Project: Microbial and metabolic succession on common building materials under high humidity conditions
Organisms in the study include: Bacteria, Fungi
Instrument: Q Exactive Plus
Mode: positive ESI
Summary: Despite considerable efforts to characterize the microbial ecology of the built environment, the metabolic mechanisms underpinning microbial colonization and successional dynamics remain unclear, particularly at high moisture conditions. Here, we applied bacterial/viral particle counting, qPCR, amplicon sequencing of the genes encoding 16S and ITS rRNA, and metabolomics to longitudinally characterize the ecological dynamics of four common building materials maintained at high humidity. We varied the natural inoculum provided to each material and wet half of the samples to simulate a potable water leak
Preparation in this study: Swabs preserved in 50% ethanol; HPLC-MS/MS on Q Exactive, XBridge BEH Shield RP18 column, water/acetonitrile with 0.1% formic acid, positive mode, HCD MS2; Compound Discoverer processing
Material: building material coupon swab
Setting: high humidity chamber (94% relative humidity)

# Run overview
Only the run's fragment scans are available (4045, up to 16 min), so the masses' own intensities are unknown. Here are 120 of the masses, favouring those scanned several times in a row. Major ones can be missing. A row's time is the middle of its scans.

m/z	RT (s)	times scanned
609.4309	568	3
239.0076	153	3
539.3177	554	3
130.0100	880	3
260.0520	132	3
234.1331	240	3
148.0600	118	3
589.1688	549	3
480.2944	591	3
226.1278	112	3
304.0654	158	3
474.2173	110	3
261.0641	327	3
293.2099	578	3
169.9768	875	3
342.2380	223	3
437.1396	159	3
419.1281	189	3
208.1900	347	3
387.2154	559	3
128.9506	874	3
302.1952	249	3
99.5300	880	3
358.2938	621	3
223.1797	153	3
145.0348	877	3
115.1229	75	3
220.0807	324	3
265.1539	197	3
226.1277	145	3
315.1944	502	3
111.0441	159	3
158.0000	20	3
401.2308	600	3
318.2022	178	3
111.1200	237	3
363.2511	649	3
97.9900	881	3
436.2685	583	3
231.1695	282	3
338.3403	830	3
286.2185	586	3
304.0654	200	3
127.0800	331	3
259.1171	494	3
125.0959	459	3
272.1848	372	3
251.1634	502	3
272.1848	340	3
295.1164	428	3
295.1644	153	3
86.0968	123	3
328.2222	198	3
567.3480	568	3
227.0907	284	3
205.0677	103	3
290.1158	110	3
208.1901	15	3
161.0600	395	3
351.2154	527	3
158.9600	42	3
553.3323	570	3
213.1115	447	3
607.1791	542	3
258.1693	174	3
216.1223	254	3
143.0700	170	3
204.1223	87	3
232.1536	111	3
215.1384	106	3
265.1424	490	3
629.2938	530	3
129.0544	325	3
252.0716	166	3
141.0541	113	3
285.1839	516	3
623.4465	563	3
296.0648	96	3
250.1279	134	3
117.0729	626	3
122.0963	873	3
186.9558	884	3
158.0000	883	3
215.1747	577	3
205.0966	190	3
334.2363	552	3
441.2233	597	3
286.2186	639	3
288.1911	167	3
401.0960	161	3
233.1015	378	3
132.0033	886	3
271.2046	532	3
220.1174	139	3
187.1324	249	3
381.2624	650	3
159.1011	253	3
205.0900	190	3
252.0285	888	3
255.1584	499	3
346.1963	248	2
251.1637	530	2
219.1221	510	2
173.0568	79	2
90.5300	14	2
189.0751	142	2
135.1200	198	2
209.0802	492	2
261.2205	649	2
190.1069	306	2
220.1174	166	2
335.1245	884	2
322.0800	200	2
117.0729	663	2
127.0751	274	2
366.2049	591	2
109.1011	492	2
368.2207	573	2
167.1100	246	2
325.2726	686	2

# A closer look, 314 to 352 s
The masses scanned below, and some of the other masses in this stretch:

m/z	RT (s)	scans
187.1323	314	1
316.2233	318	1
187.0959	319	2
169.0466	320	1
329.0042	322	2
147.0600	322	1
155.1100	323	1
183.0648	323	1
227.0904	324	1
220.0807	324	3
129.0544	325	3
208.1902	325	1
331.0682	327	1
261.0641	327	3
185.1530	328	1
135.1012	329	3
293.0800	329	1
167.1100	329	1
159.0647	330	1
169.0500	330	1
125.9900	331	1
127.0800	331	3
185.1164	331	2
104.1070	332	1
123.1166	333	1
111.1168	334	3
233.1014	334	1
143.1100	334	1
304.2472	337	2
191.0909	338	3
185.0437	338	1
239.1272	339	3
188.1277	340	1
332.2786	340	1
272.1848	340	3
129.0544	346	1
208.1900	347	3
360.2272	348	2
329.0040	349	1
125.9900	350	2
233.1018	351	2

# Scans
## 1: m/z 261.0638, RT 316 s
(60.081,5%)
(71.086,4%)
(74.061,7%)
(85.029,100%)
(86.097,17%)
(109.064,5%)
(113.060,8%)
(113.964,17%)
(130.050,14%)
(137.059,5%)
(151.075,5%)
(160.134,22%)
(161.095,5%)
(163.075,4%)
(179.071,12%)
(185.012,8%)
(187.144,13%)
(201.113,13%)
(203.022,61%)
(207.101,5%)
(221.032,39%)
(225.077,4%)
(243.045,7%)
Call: Fragments with one fitting formula: 130.050 C5H8NO3+, 113.060 C6H9O2+, 86.097 C5H12N+, 85.029 C4H5O2+, 74.061 C3H8NO+. Formula: undetermined. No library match.

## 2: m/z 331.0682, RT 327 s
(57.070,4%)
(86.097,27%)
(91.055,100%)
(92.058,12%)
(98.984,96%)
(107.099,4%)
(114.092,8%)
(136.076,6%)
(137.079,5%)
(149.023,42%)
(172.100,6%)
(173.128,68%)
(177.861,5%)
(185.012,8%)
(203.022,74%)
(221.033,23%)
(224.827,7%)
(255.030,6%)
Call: Fragments with one fitting formula: 136.076 C8H10NO+, 114.092 C6H12NO+, 91.055 C7H7+, 86.097 C5H12N+. Ranked ion formulas (unconfirmed): C12H16N2O7P+ 0.64; C13H16ClN2O6+ 0.12. The first would be C12H15N2O7P as [M+H]+. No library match.

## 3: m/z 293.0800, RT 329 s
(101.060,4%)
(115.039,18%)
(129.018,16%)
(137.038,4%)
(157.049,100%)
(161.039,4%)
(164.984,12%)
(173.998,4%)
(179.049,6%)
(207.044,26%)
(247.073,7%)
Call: Fragments with one fitting formula: 115.039 C5H7O3+. Ranked ion formulas (unconfirmed): C18H13O4+ 0.86; C10H17N2O6S+ 0.10. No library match.

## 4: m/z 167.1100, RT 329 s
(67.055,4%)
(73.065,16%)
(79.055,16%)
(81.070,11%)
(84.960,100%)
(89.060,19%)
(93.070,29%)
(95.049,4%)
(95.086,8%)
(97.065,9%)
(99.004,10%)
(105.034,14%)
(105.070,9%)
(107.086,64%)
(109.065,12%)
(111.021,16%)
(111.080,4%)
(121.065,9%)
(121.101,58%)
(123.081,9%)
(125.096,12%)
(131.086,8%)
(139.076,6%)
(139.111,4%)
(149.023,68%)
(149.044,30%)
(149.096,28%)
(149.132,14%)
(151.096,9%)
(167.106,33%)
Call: Formula: undetermined. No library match.

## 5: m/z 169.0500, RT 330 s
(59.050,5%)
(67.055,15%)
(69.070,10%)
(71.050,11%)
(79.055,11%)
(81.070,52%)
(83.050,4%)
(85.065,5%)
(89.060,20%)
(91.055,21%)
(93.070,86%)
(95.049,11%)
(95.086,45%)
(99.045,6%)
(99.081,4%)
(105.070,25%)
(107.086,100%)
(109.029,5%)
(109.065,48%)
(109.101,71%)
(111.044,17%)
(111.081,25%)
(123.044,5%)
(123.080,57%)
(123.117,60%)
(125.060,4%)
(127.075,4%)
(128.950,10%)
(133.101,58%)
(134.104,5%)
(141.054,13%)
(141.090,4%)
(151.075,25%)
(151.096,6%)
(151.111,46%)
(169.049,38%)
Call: Losses from the precursor: C2H2O3 to 95.049. C8H9O4+; most likely C8H8O4 as [M+H]+. No structure assigned. Much of the strong signal is not assigned to this ion.

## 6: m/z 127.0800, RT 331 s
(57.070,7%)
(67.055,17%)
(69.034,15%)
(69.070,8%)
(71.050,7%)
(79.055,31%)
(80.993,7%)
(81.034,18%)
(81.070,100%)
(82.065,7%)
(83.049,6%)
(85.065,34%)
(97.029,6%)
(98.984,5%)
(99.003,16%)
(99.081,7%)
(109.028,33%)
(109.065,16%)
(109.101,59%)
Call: Formula: undetermined. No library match.

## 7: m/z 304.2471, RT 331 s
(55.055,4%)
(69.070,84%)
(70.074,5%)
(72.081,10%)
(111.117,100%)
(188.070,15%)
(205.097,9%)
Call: Likely 2,2,4-Trimethyl-1,3-pentadienol diisobutyrate, CC(C)C(=O)OCC(C)(C)C(OC(=O)C(C)C)C(C)C (C16H30O4, [M+NH4]+).
Ranked candidates for C16H30O4 [M+NH4]+:
- 2,2,4-Trimethyl-1,3-pentadienol diisobutyrate, CC(C)C(=O)OCC(C)(C)C(OC(=O)C(C)C)C(C)C: 0.73
- not listed: 0.27

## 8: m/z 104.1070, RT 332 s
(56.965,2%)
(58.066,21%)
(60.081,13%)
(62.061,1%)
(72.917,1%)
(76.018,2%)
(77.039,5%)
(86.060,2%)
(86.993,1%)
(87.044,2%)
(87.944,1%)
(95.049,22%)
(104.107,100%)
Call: Losses from the precursor: C2H6O to 58.066. Ion formula probably C5H14NO+.

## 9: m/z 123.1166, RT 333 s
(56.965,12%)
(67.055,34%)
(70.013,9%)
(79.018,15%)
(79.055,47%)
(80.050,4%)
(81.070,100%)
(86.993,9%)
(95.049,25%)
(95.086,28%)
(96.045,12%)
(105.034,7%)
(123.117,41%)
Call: Composition C9H15+; not identified further. May be an in-source fragment.

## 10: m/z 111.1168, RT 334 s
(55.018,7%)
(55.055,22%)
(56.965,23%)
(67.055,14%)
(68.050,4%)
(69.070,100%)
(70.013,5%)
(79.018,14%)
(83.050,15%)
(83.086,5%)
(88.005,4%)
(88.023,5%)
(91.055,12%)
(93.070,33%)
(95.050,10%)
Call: Composition C8H15+; not identified further.

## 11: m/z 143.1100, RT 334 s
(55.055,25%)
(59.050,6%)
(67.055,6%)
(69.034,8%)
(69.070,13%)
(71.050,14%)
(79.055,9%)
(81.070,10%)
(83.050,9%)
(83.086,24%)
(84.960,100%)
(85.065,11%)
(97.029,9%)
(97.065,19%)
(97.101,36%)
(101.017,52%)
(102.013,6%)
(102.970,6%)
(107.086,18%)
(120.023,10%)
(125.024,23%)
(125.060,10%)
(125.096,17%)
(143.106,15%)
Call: Formula: undetermined. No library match.

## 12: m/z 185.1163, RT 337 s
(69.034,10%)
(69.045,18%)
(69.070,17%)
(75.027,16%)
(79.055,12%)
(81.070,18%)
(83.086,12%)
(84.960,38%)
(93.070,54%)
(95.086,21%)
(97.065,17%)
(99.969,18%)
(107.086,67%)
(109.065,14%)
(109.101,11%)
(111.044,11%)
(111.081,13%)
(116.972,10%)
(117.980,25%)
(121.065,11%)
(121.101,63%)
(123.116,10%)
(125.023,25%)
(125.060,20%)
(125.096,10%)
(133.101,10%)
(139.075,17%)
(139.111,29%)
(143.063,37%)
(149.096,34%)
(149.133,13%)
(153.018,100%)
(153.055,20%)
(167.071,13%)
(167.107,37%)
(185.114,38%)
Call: Losses from the precursor: H2O to 167.107, 2 H2O to 149.096, CH2O2 to 139.111, CH2O2 + H2O to 121.101. C10H17O3+; most likely C10H16O3 as [M+H]+. No structure assigned.

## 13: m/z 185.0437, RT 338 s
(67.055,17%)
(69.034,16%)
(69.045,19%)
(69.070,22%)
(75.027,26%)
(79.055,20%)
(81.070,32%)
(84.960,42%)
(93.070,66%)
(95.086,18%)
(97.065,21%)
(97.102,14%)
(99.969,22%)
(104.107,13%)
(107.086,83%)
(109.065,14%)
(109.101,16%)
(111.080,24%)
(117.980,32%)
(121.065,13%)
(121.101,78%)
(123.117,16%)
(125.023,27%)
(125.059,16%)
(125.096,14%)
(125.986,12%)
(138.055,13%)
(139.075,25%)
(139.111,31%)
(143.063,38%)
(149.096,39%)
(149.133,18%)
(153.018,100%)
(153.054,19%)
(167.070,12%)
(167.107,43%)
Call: Losses from the precursor: CH4O to 153.018, C2H4O2 to 125.023. C8H9O5+; most likely C8H8O5 as [M+H]+. No structure assigned. Much of the strong signal is not assigned to this ion.

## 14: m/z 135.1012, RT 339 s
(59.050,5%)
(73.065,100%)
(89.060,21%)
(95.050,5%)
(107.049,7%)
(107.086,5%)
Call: Losses from the precursor: C2H6O to 89.060. Likely 2-(2-Ethoxyethoxy)ethanol, CCOCCOCCO (C6H14O3, [M+H]+).
Ranked candidates for C6H14O3 [M+H]+:
- 2-(2-Ethoxyethoxy)ethanol, CCOCCOCCO: 0.80
- not listed: 0.20

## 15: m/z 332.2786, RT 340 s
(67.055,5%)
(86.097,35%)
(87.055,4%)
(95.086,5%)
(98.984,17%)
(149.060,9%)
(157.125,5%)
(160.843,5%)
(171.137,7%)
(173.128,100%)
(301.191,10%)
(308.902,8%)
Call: Ion formula probably C18H38NO4+. The call may need more than this one scan. Much of the strong signal is not assigned to this ion.

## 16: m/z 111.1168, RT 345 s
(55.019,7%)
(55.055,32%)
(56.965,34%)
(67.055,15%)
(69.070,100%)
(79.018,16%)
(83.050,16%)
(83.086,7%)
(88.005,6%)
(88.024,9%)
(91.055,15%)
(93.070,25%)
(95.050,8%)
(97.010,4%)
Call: Composition C8H15+; not identified further.

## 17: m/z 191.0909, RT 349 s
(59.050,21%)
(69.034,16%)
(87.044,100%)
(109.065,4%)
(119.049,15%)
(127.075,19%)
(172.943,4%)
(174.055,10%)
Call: C8H15O5+; most likely C8H14O5 as [M+H]+. No structure assigned.

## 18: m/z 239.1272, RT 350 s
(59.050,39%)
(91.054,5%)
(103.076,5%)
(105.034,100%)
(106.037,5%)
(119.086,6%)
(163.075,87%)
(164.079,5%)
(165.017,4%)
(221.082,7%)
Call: C13H19O4+; most likely C13H18O4 as [M+H]+. No structure assigned.
Ranked candidates for C13H18O4 [M+H]+:
- 2-[2-(2-methoxyethoxy)ethoxy]-1-phenylethanone, COCCOCCOCC(=O)c1ccccc1: 0.14
- 1-(2-hydroxypropoxy)propan-2-yl benzoate, CC(O)COCC(C)OC(=O)c1ccccc1: 0.09
- not listed: 0.77

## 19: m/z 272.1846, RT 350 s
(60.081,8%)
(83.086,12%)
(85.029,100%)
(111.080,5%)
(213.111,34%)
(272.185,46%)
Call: Fragments are those of a acylcarnitine. Mass fits CAR 7:1, C14H25NO4, as [M+H]+.

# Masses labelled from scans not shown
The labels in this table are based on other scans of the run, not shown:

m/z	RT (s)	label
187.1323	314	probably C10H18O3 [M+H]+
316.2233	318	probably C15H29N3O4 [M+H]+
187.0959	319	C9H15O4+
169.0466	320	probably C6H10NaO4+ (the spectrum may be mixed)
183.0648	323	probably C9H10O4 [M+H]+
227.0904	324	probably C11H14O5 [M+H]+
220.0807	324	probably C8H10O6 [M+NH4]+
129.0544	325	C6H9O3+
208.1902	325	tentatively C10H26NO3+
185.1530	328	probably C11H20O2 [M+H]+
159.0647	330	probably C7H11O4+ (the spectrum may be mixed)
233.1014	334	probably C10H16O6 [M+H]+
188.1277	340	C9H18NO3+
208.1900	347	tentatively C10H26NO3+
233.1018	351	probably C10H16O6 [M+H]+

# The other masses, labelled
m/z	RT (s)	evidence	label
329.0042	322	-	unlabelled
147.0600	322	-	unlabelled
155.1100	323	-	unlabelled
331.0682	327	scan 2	unlabelled
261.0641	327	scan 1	unlabelled
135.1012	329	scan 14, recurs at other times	likely 2-(2-Ethoxyethoxy)ethanol, C6H14O3 [M+H]+, usually a lab contaminant (perhaps background, or a peak's tail)
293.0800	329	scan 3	unlabelled
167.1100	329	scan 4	unlabelled
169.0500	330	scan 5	probably C8H8O4 [M+H]+ (the spectrum may be mixed)
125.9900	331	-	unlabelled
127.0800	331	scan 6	unlabelled
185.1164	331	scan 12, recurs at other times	probably C10H16O3 [M+H]+ (perhaps background, or a peak's tail)
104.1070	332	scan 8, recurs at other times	tentatively C5H14NO+ (perhaps background, or a peak's tail)
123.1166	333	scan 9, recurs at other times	probably C9H15+ (perhaps background, or a peak's tail)
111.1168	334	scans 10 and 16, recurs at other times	C8H15+ (perhaps background, or a peak's tail)
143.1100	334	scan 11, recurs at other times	unlabelled (perhaps background, or a peak's tail)
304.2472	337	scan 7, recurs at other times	likely 2,2,4-Trimethyl-1,3-pentadienol diisobutyrate, C16H30O4 [M+NH4]+, usually a lab contaminant (perhaps background, or a peak's tail)
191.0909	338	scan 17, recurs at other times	probably C8H14O5 [M+H]+ (perhaps background, or a peak's tail)
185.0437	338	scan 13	probably C8H8O5 [M+H]+ (the spectrum may be mixed)
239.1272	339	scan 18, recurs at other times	probably C13H18O4 [M+H]+ (perhaps background, or a peak's tail)
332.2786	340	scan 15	tentatively C18H38NO4+ (the spectrum may be mixed)
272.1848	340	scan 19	CAR 7:1, C14H25NO4 [M+H]+
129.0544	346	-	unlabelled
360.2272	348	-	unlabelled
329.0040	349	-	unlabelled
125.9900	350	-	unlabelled